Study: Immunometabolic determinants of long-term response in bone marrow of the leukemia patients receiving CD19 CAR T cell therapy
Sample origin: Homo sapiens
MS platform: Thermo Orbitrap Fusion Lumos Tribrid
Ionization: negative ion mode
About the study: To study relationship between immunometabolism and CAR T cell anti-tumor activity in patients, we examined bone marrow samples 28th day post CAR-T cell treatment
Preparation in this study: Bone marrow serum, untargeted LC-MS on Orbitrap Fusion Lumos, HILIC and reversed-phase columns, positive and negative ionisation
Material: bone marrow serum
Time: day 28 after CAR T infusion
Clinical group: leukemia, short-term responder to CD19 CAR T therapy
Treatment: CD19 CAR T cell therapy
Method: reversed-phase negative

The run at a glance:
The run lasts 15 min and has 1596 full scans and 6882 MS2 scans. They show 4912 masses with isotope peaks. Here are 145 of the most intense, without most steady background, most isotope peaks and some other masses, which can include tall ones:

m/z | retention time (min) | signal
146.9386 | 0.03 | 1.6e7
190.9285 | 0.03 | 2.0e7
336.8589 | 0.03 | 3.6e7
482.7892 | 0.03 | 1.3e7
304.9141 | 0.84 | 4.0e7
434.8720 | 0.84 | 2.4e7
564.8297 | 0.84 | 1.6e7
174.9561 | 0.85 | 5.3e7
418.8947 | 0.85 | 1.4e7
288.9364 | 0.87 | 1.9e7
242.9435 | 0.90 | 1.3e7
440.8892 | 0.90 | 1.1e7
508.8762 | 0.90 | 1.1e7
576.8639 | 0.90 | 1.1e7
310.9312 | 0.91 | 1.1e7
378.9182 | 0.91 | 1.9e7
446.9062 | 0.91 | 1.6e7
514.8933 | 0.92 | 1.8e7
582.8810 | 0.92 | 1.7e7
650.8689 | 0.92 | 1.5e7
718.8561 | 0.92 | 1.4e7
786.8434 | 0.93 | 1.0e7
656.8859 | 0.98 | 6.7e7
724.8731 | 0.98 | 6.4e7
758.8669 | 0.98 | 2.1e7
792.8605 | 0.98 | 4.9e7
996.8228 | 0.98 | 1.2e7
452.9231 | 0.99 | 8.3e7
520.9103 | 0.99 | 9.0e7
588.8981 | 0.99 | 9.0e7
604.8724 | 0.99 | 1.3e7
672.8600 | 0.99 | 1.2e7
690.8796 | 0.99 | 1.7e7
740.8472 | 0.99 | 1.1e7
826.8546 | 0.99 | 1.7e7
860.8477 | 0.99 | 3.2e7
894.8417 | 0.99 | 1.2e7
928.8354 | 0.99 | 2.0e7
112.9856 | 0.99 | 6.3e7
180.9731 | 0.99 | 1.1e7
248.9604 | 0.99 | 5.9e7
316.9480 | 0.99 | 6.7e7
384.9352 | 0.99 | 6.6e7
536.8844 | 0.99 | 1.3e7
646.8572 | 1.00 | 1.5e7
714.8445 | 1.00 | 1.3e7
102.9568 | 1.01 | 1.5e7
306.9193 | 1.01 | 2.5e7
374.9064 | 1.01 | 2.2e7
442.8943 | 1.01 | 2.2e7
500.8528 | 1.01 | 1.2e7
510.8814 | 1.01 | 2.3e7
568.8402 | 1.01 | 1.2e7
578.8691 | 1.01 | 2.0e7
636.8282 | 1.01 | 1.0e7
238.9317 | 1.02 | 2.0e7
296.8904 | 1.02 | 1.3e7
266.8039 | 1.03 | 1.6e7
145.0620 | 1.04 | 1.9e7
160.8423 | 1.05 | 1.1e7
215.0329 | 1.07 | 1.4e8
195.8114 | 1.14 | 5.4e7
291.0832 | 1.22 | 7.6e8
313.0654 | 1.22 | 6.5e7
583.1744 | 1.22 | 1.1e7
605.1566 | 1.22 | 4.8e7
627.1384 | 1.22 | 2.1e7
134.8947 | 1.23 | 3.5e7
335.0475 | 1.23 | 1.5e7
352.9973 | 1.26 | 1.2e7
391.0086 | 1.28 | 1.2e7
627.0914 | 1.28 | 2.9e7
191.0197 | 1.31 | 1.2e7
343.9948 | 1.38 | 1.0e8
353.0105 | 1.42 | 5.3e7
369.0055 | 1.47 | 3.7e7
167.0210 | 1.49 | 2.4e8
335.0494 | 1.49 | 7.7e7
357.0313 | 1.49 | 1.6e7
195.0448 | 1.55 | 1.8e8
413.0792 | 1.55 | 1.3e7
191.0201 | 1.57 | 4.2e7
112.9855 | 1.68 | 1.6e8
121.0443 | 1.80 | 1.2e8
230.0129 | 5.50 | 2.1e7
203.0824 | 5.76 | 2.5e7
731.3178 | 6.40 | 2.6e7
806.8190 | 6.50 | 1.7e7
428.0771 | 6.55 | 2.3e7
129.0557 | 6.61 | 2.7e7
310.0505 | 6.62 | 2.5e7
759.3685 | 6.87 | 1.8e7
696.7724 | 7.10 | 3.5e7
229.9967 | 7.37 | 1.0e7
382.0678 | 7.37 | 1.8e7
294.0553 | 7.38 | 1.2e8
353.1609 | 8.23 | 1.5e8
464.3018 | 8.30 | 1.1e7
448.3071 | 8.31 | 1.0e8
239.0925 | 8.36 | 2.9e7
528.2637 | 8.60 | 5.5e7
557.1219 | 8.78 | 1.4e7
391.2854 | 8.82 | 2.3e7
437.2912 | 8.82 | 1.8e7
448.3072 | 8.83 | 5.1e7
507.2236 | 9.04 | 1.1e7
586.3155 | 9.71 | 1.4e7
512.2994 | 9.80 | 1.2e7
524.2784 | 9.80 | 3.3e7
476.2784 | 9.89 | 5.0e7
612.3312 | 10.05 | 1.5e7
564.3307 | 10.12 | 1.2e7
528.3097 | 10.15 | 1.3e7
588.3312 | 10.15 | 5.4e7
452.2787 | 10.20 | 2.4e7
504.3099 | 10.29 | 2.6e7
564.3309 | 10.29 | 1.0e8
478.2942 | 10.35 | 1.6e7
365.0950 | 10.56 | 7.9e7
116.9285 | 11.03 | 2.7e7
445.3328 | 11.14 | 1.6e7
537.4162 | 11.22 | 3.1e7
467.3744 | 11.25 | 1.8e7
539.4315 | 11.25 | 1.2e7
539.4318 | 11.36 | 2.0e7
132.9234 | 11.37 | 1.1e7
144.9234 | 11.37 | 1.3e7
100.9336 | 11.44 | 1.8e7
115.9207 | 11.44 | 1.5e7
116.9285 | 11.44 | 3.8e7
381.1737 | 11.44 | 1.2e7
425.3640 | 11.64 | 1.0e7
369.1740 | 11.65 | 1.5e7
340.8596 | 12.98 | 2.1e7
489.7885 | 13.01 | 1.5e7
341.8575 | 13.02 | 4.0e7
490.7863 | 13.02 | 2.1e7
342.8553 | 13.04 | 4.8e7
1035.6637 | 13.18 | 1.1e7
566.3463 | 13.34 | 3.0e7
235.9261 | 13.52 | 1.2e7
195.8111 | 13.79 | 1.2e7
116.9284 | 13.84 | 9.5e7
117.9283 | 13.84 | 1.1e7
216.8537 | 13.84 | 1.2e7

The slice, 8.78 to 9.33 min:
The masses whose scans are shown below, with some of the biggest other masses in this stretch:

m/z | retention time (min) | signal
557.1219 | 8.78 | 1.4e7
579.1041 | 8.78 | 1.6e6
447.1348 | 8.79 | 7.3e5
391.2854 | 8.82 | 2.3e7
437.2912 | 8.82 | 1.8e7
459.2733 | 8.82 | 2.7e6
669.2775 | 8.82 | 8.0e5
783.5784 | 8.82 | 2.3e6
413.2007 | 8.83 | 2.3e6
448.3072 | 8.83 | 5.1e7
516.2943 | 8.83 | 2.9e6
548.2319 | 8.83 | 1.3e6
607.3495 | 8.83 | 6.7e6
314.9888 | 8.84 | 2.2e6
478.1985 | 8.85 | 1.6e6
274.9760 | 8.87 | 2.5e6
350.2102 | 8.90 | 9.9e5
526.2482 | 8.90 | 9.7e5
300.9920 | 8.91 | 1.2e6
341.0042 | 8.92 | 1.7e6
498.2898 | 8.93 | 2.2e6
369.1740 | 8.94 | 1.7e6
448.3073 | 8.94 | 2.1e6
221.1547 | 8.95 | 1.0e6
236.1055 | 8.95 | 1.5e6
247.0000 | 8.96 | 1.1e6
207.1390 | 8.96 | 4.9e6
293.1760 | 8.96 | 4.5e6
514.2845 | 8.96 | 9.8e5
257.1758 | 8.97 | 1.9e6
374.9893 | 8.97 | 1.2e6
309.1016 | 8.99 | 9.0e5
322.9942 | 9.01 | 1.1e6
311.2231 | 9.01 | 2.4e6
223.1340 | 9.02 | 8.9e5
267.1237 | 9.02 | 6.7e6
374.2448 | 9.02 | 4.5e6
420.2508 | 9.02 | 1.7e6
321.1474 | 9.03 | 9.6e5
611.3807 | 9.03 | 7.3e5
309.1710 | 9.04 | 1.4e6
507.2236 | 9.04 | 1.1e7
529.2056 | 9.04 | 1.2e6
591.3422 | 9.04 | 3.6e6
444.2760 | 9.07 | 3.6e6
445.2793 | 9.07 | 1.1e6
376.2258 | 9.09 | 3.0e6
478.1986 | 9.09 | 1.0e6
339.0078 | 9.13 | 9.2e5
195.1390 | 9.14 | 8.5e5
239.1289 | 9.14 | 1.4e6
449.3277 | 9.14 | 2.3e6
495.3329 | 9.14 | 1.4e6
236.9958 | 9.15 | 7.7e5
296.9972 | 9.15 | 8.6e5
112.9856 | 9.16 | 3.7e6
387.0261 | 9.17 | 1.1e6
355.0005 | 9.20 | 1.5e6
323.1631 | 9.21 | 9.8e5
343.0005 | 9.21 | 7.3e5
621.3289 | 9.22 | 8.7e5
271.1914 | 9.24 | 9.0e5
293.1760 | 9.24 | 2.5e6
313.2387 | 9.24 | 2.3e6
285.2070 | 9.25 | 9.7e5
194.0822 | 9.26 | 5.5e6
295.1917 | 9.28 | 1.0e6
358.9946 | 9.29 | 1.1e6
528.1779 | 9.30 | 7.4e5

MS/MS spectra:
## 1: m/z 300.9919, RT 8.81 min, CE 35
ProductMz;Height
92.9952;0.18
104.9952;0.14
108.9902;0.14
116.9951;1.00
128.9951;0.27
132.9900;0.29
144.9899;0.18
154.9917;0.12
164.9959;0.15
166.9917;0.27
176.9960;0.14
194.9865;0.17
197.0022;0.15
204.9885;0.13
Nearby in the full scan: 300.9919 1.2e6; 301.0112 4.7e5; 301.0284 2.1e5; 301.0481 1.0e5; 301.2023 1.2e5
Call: Unknown.

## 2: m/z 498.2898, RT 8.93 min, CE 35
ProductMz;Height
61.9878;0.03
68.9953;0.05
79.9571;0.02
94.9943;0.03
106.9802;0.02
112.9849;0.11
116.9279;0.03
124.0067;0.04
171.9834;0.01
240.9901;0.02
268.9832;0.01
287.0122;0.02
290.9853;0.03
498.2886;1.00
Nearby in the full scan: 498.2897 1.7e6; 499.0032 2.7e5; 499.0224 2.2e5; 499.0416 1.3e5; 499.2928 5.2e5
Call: Tentative composition C26H44NO6S-.

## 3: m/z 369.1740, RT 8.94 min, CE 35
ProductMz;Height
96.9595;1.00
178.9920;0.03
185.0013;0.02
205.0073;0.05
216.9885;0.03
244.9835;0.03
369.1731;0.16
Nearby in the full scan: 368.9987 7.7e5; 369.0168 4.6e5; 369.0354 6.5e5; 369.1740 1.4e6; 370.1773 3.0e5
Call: Tentatively epiandrosterone sulfate, CC12CCC3C(CCC4CC(OS(=O)(=O)O)CCC43C)C1CCC2=O or a related isomer (C19H30O5S, [M-H]-). (p = 0.59) The spectrum may be mixed.
Chance of each structure for C19H30O5S [M-H]-: epiandrosterone sulfate, CC12CCC3C(CCC4CC(OS(=O)(=O)O)CCC43C)C1CCC2=O (0.32); 4-androsten-3beta,17beta-diol 17-sulfate, CC12CCC(O)C=C1CCC1C2CCC2(C)C(OS(=O)(=O)O)CCC12 (0.07); CC12CCCCC1=CCC1C2CCC2(C(O)OS(=O)(=O)O)CCCC12 (0.05); other (0.56)
Peak formulas, by exact mass: m/z 96.9595 HO4S-; m/z 369.1731 precursor

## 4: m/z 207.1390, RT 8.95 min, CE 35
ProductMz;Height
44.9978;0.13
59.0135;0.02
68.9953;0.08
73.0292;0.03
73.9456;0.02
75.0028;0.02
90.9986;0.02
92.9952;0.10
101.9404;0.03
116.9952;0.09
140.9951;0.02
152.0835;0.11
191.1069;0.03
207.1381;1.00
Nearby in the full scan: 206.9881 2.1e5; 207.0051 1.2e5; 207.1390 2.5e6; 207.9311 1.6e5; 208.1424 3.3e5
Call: Likely formula C13H20O2 ([M-H]-, ion C13H19O2-).

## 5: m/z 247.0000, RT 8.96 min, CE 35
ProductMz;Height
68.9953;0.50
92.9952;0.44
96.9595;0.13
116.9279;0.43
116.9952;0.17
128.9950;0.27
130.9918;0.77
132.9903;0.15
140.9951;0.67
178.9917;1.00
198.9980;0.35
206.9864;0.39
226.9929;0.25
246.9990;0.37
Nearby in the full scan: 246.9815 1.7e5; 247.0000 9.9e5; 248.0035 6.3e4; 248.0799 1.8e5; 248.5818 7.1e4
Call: Likely formula C8H3F7O ([M-H]-, ion C8H2F7O-). (p = 0.88).
Chance of each structure for C8H3F7O [M-H]-: 4-fluoro-3,5-bis(trifluoromethyl)phenol, Oc1cc(C(F)(F)F)c(F)c(C(F)(F)F)c1 (0.10); 2-fluoro-3,5-bis(trifluoromethyl)phenol, Oc1cc(C(F)(F)F)cc(C(F)(F)F)c1F (0.08); 3-fluoro-4,5-bis(trifluoromethyl)phenol, Oc1cc(F)c(C(F)(F)F)c(C(F)(F)F)c1 (0.07); 2-fluoro-3,4-bis(trifluoromethyl)phenol, Oc1ccc(C(F)(F)F)c(C(F)(F)F)c1F (0.04); 3-fluoro-2,5-bis(trifluoromethyl)phenol, Oc1cc(C(F)(F)F)cc(F)c1C(F)(F)F (0.04); other (0.67)
Peak formulas, by exact mass: m/z 68.9953 CF3-; m/z 92.9952 C3F3-; m/z 116.9952 C5F3-; m/z 132.9903 C5F3O-; m/z 178.9917 C7F5-; m/z 226.9929 C8HF6O-; m/z 246.9990 precursor

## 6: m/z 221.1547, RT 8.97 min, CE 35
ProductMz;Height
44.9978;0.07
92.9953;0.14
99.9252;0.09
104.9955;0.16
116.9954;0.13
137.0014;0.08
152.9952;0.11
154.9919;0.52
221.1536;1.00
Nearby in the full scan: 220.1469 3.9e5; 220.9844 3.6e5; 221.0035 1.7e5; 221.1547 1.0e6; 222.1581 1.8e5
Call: Ion formula C14H21O2-; adduct and structure open. Possibly formed in the source. Much of the strong signal is not assigned to this ion.

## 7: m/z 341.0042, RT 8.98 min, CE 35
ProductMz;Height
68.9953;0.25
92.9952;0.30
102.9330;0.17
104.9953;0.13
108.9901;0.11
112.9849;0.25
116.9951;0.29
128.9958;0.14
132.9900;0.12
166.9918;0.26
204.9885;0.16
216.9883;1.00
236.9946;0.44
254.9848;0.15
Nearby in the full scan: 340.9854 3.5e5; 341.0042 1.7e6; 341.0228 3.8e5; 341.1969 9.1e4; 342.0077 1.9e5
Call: No annotation.

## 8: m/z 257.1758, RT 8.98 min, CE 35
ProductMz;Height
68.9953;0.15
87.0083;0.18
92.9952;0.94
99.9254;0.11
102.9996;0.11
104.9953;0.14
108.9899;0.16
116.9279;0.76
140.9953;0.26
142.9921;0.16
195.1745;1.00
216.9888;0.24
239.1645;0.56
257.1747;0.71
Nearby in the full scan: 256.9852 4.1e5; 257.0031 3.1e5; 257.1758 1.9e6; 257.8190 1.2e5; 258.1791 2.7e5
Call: Likely formula C14H26O4 ([M-H]-, ion C14H25O4-). Much of the strong signal is not assigned to this ion.

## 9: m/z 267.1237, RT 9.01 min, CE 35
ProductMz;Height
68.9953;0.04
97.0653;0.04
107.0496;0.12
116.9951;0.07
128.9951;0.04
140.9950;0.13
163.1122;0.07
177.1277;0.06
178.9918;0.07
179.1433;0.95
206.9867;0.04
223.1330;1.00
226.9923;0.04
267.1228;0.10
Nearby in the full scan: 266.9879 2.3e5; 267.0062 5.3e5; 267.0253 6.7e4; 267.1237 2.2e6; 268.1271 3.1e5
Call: Likely formula C14H20O5 ([M-H]-, ion C14H19O5-). (p = 0.90).
Chance of each structure for C14H20O5 [M-H]-: CCCCCc1oc(CCC(=O)O)c(C(=O)O)c1C (0.43); 2-(2-carboxyethyl)-4,5-dipropylfuran-3-carboxylic acid, CCCc1oc(CCC(=O)O)c(C(=O)O)c1CCC (0.04); other (0.53)
Peak formulas, by exact mass: m/z 97.0653 C6H9O-; m/z 107.0496 C7H7O-; m/z 163.1122 C11H15O-; m/z 177.1277 C12H17O-; m/z 179.1433 C12H19O-; m/z 223.1330 C13H19O3-; m/z 267.1228 precursor

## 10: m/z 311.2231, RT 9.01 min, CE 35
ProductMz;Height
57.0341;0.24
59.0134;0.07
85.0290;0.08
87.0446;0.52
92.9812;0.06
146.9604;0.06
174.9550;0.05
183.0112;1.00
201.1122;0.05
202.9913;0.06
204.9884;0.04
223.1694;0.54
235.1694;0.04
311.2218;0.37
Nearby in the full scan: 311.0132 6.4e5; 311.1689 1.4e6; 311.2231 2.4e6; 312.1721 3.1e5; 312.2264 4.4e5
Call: Ion formula C18H31O4-; adduct and structure open. (p = 1.00) The spectrum may be mixed.
Peak formulas, by exact mass: m/z 57.0341 C3H5O-; m/z 59.0134 C2H3O2-; m/z 85.0290 C4H5O2-; m/z 87.0446 C4H7O2-; m/z 201.1122 C10H17O4-; m/z 223.1694 C14H23O2-; m/z 235.1694 C15H23O2-; m/z 311.2218 precursor

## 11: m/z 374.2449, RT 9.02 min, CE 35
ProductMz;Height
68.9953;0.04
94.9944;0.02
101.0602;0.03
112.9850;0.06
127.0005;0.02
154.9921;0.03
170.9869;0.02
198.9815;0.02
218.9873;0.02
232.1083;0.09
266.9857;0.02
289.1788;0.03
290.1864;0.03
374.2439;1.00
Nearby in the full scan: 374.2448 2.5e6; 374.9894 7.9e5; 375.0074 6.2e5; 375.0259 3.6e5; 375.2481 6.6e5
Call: Tentative composition C21H32N3O3-.

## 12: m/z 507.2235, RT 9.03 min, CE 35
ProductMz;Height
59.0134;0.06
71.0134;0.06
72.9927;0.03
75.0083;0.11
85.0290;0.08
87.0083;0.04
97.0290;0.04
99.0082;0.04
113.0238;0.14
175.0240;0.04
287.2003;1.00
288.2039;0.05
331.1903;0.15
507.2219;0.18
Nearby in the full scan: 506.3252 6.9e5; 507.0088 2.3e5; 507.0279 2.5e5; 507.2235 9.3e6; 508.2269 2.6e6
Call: Likely formula C26H36O10 ([M-H]-, ion C26H35O10-). (p = 0.98).
Peak formulas, by exact mass: m/z 59.0134 C2H3O2-; m/z 71.0134 C3H3O2-; m/z 75.0083 C2H3O3-; m/z 85.0290 C4H5O2-; m/z 97.0290 C5H5O2-; m/z 113.0238 C5H5O3-; m/z 287.2003 C19H27O2-; m/z 331.1903 C20H27O4-; m/z 507.2219 precursor

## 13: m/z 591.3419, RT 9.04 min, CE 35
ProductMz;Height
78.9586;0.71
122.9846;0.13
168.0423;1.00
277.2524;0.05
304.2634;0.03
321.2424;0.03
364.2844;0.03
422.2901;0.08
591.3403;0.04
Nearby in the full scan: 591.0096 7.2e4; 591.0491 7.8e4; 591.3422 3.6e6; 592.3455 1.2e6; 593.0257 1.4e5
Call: Tentative formulas, best first: C28H52N2O9P- 0.33.

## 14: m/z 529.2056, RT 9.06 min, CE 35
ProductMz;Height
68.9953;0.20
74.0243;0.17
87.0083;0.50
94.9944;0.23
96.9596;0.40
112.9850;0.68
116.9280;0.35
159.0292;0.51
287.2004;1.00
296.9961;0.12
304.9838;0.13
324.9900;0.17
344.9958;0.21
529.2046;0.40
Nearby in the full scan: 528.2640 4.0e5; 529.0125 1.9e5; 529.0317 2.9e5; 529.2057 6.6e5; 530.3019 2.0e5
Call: Elutes with scan 12, and the two masses fit one molecule, C26H36O10, as [M-H]- there and [M+Na-2H]- here. So this ion is probably C26H34NaO10-.
Peak formulas, by exact mass: m/z 68.9953 CH2NaO2-; m/z 87.0083 C3H3O3-; m/z 112.9850 C2H2NaO4-; m/z 159.0292 C6H7O5-; m/z 287.2004 C19H27O2-; m/z 529.2046 precursor

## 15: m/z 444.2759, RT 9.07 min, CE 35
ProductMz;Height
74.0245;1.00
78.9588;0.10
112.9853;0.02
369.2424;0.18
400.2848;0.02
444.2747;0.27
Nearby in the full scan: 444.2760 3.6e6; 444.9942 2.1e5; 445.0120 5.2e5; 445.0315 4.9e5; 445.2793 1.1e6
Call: Losses from the precursor: C2H5NO2 to 369.2424.

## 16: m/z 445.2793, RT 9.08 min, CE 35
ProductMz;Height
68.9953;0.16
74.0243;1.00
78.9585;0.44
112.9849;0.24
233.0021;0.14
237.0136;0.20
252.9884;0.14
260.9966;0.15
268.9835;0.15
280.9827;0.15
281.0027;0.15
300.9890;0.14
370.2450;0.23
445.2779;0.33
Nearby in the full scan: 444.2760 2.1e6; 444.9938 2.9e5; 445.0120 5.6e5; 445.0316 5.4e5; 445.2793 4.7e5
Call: No confident match or formula. The spectrum may be mixed.

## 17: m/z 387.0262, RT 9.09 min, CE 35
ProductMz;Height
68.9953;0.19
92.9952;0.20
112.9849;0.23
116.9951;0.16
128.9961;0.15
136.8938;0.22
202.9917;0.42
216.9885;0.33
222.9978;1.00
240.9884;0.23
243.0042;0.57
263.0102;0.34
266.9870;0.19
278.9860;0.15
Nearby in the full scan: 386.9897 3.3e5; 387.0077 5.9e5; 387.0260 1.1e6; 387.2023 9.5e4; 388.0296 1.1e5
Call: Not annotated. The spectrum may be mixed.

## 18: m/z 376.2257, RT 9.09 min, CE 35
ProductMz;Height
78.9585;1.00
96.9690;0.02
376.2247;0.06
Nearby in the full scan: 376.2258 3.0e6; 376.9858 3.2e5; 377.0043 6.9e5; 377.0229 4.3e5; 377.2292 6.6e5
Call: Likely formula C18H36NO5P ([M-H]-, ion C18H35NO5P-). (p = 0.98). Likely class: Organic phosphoric acids and derivatives.
Peak formulas, by exact mass: m/z 78.9585 O3P-; m/z 376.2247 precursor

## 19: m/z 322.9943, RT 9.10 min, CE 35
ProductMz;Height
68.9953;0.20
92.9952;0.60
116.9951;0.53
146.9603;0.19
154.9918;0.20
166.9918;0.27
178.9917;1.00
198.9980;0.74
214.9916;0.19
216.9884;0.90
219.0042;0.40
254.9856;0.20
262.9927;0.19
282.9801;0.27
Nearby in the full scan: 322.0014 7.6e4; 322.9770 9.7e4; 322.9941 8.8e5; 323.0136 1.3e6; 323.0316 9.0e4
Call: No annotation. The spectrum may be mixed.

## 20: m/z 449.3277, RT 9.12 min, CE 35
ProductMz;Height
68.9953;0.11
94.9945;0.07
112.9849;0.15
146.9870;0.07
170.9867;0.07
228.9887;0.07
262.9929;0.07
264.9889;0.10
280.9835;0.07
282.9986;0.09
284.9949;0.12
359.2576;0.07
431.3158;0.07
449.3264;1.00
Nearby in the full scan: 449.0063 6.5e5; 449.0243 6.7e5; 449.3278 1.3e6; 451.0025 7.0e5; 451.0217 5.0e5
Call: Ion formula C27H45O5-; adduct and structure open. A better scan would help confirm this. The spectrum may be mixed.

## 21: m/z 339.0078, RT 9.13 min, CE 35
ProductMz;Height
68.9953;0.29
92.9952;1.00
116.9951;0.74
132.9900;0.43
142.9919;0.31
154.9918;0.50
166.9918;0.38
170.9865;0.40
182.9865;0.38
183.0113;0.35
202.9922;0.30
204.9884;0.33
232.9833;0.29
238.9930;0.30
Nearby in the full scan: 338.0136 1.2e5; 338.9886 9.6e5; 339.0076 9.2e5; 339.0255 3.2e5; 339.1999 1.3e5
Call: No annotation. The spectrum may be mixed.

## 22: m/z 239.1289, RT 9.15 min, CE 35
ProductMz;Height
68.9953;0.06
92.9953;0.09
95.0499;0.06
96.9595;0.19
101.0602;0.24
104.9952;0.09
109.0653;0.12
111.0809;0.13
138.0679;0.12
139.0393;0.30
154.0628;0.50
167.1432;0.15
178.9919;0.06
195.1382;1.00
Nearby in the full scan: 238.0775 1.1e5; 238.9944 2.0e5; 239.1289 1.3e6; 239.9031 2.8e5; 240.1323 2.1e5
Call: Likely formula C13H20O4 ([M-H]-, ion C13H19O4-). (p = 0.99).
Peak formulas, by exact mass: m/z 95.0499 C6H7O-; m/z 101.0602 C5H9O2-; m/z 109.0653 C7H9O-; m/z 111.0809 C7H11O-; m/z 138.0679 C8H10O2-•; m/z 139.0393 C7H7O3-; m/z 154.0628 C8H10O3-•; m/z 167.1432 C11H19O-; m/z 195.1382 C12H19O2-

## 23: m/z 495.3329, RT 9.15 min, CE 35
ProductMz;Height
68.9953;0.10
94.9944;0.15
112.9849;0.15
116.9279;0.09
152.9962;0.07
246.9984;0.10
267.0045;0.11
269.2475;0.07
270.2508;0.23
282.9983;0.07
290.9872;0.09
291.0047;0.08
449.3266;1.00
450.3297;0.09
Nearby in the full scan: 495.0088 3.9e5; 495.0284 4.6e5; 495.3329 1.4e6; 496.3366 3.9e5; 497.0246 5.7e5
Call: Tentative composition C28H47O7-.

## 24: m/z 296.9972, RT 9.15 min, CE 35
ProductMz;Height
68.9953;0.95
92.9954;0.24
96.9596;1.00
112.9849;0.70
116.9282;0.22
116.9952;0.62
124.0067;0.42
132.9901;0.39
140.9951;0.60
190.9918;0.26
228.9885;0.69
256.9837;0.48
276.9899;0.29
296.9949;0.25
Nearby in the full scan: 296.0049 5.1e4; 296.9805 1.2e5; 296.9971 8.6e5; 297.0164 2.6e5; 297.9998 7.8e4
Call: Losses from the precursor: HF to 276.9899.

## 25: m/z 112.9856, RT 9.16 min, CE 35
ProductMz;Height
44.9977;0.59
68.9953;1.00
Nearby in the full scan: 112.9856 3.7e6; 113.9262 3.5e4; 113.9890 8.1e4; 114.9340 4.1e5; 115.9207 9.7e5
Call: Likely Trifluoroacetic acid, O=C(O)C(F)(F)F (C2HF3O2, [M-H]-). (p = 0.81).
Chance of each structure for C2HF3O2 [M-H]-: Trifluoroacetic acid, O=C(O)C(F)(F)F (0.81); other (0.19)
Peak formulas, by exact mass: m/z 68.9953 CF3-

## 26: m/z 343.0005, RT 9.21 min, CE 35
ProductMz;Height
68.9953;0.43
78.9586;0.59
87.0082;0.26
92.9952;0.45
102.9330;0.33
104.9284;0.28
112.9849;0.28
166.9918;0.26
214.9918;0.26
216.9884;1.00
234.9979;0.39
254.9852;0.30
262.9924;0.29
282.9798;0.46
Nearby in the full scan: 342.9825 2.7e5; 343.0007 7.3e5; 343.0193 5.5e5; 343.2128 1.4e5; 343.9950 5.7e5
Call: Not annotated. The spectrum may be mixed.

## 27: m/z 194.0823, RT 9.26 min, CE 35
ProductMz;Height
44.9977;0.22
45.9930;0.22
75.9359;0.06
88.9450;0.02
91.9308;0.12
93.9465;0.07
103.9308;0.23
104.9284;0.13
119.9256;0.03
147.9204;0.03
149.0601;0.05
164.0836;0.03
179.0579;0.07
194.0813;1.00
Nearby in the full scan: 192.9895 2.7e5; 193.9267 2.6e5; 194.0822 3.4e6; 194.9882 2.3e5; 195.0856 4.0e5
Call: Likely formula C10H13NO3 ([M-H]-, ion C10H12NO3-).

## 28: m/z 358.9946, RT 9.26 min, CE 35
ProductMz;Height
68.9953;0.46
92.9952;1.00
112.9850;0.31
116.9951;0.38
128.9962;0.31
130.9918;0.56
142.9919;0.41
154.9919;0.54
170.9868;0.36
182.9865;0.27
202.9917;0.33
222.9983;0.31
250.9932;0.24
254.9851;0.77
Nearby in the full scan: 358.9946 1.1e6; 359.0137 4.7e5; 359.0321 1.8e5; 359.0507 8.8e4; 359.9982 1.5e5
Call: Reads as metal adduct ion. (p = 0.78)

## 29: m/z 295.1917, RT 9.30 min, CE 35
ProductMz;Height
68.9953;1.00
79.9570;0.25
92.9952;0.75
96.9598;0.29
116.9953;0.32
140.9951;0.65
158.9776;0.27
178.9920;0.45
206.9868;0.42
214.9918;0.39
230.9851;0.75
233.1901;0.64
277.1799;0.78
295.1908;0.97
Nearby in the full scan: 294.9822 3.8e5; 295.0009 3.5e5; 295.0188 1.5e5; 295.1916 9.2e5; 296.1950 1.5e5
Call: Tentative composition C17H27O4-. Much of the strong signal is not assigned to this ion.

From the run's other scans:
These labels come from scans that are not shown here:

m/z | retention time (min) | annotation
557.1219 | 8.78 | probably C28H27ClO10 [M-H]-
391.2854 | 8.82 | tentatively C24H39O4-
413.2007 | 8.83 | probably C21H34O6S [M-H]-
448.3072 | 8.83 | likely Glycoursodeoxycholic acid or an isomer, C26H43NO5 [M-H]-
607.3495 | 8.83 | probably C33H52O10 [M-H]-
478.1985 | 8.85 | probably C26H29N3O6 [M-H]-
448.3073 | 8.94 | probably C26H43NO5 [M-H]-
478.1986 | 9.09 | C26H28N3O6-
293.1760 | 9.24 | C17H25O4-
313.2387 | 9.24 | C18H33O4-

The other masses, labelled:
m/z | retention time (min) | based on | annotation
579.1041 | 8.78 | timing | probably [M+Na-2H]- of the molecule that gives 557.1219 (C28H27ClO10)
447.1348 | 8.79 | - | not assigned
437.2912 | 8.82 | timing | probably [M+HCOO]- of the molecule that gives 391.2854 (tentatively C24H40O4)
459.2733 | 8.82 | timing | probably [M-H+HCOONa]- of the molecule that gives 391.2854 (tentatively C24H40O4)
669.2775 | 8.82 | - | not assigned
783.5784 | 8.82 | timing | probably [2M-H]- of the molecule that gives 391.2854 (tentatively C24H40O4)
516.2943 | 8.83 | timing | probably [M-H+HCOONa]- of the molecule that gives 448.3072 (likely Glycoursodeoxycholic acid or an isomer)
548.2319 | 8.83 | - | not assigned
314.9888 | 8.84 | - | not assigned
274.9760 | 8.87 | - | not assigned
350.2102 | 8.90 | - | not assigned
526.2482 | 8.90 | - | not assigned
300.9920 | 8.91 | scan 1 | not assigned
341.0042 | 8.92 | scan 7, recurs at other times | not assigned (perhaps background, or a peak's tail)
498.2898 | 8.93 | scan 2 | tentatively C26H44NO6S-
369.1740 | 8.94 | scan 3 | tentatively epiandrosterone sulfate or an isomer, C19H30O5S [M-H]- (the spectrum may be mixed)
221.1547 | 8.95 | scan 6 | probably C14H21O2- (the spectrum may be mixed)
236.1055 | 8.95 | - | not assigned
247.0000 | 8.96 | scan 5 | probably C8H3F7O [M-H]-
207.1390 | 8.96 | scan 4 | probably C13H20O2 [M-H]-
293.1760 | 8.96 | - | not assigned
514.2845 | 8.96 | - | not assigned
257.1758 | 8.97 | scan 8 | probably C14H26O4 [M-H]- (the spectrum may be mixed)
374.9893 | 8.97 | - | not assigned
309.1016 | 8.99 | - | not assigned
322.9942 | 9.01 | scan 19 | not assigned
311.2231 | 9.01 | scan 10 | C18H31O4- (the spectrum may be mixed)
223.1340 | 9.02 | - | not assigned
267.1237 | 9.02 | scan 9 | probably C14H20O5 [M-H]-
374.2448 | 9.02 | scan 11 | tentatively C21H32N3O3-
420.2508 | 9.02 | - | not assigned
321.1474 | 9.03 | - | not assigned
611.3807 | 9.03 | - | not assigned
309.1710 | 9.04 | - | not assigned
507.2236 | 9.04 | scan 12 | probably C26H36O10 [M-H]-
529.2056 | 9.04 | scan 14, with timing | probably [M+Na-2H]- of the molecule that gives 507.2236 (C26H36O10)
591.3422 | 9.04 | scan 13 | not assigned
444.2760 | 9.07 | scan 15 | not assigned
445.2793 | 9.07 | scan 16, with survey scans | probably an isotope peak of 444.2760
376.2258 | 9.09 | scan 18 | probably C18H36NO5P [M-H]-
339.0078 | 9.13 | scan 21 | not assigned
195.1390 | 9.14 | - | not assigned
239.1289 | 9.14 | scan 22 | probably C13H20O4 [M-H]-
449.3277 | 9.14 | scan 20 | probably C27H45O5- (the spectrum may be mixed)
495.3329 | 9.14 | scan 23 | tentatively C28H47O7-
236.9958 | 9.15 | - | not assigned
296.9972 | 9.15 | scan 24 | not assigned
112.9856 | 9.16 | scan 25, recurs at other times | likely Trifluoroacetic acid, C2HF3O2 [M-H]-, usually a lab contaminant (perhaps background, or a peak's tail)
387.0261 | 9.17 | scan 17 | not assigned
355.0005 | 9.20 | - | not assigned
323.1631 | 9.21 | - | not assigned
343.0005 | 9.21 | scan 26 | not assigned
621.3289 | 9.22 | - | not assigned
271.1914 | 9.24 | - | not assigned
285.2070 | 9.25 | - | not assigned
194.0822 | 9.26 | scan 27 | probably C10H13NO3 [M-H]-
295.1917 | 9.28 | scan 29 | tentatively C17H27O4- (the spectrum may be mixed)
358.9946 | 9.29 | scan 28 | probably a metal adduct ion
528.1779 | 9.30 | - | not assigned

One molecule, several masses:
- At 8.78 min, 2 masses probably come from one molecule, C28H27ClO10: 557.1219 [M-H]- and 579.1041 [M+Na-2H]-.
- At 8.82 min, 4 masses probably come from one molecule, C24H40O4: 391.2854 [M-H]-, 437.2912 [M+HCOO]-, 459.2733 [M-H+HCOONa]- and 783.5784 [2M-H]-.
- At 8.83 min, 2 masses probably come from one molecule, likely Glycoursodeoxycholic acid or an isomer (C26H43NO5): 448.3072 [M-H]- and 516.2943 [M-H+HCOONa]-.
- At 9.04 min, 2 masses probably come from one molecule, C26H36O10: 507.2236 [M-H]- and 529.2056 [M+Na-2H]-.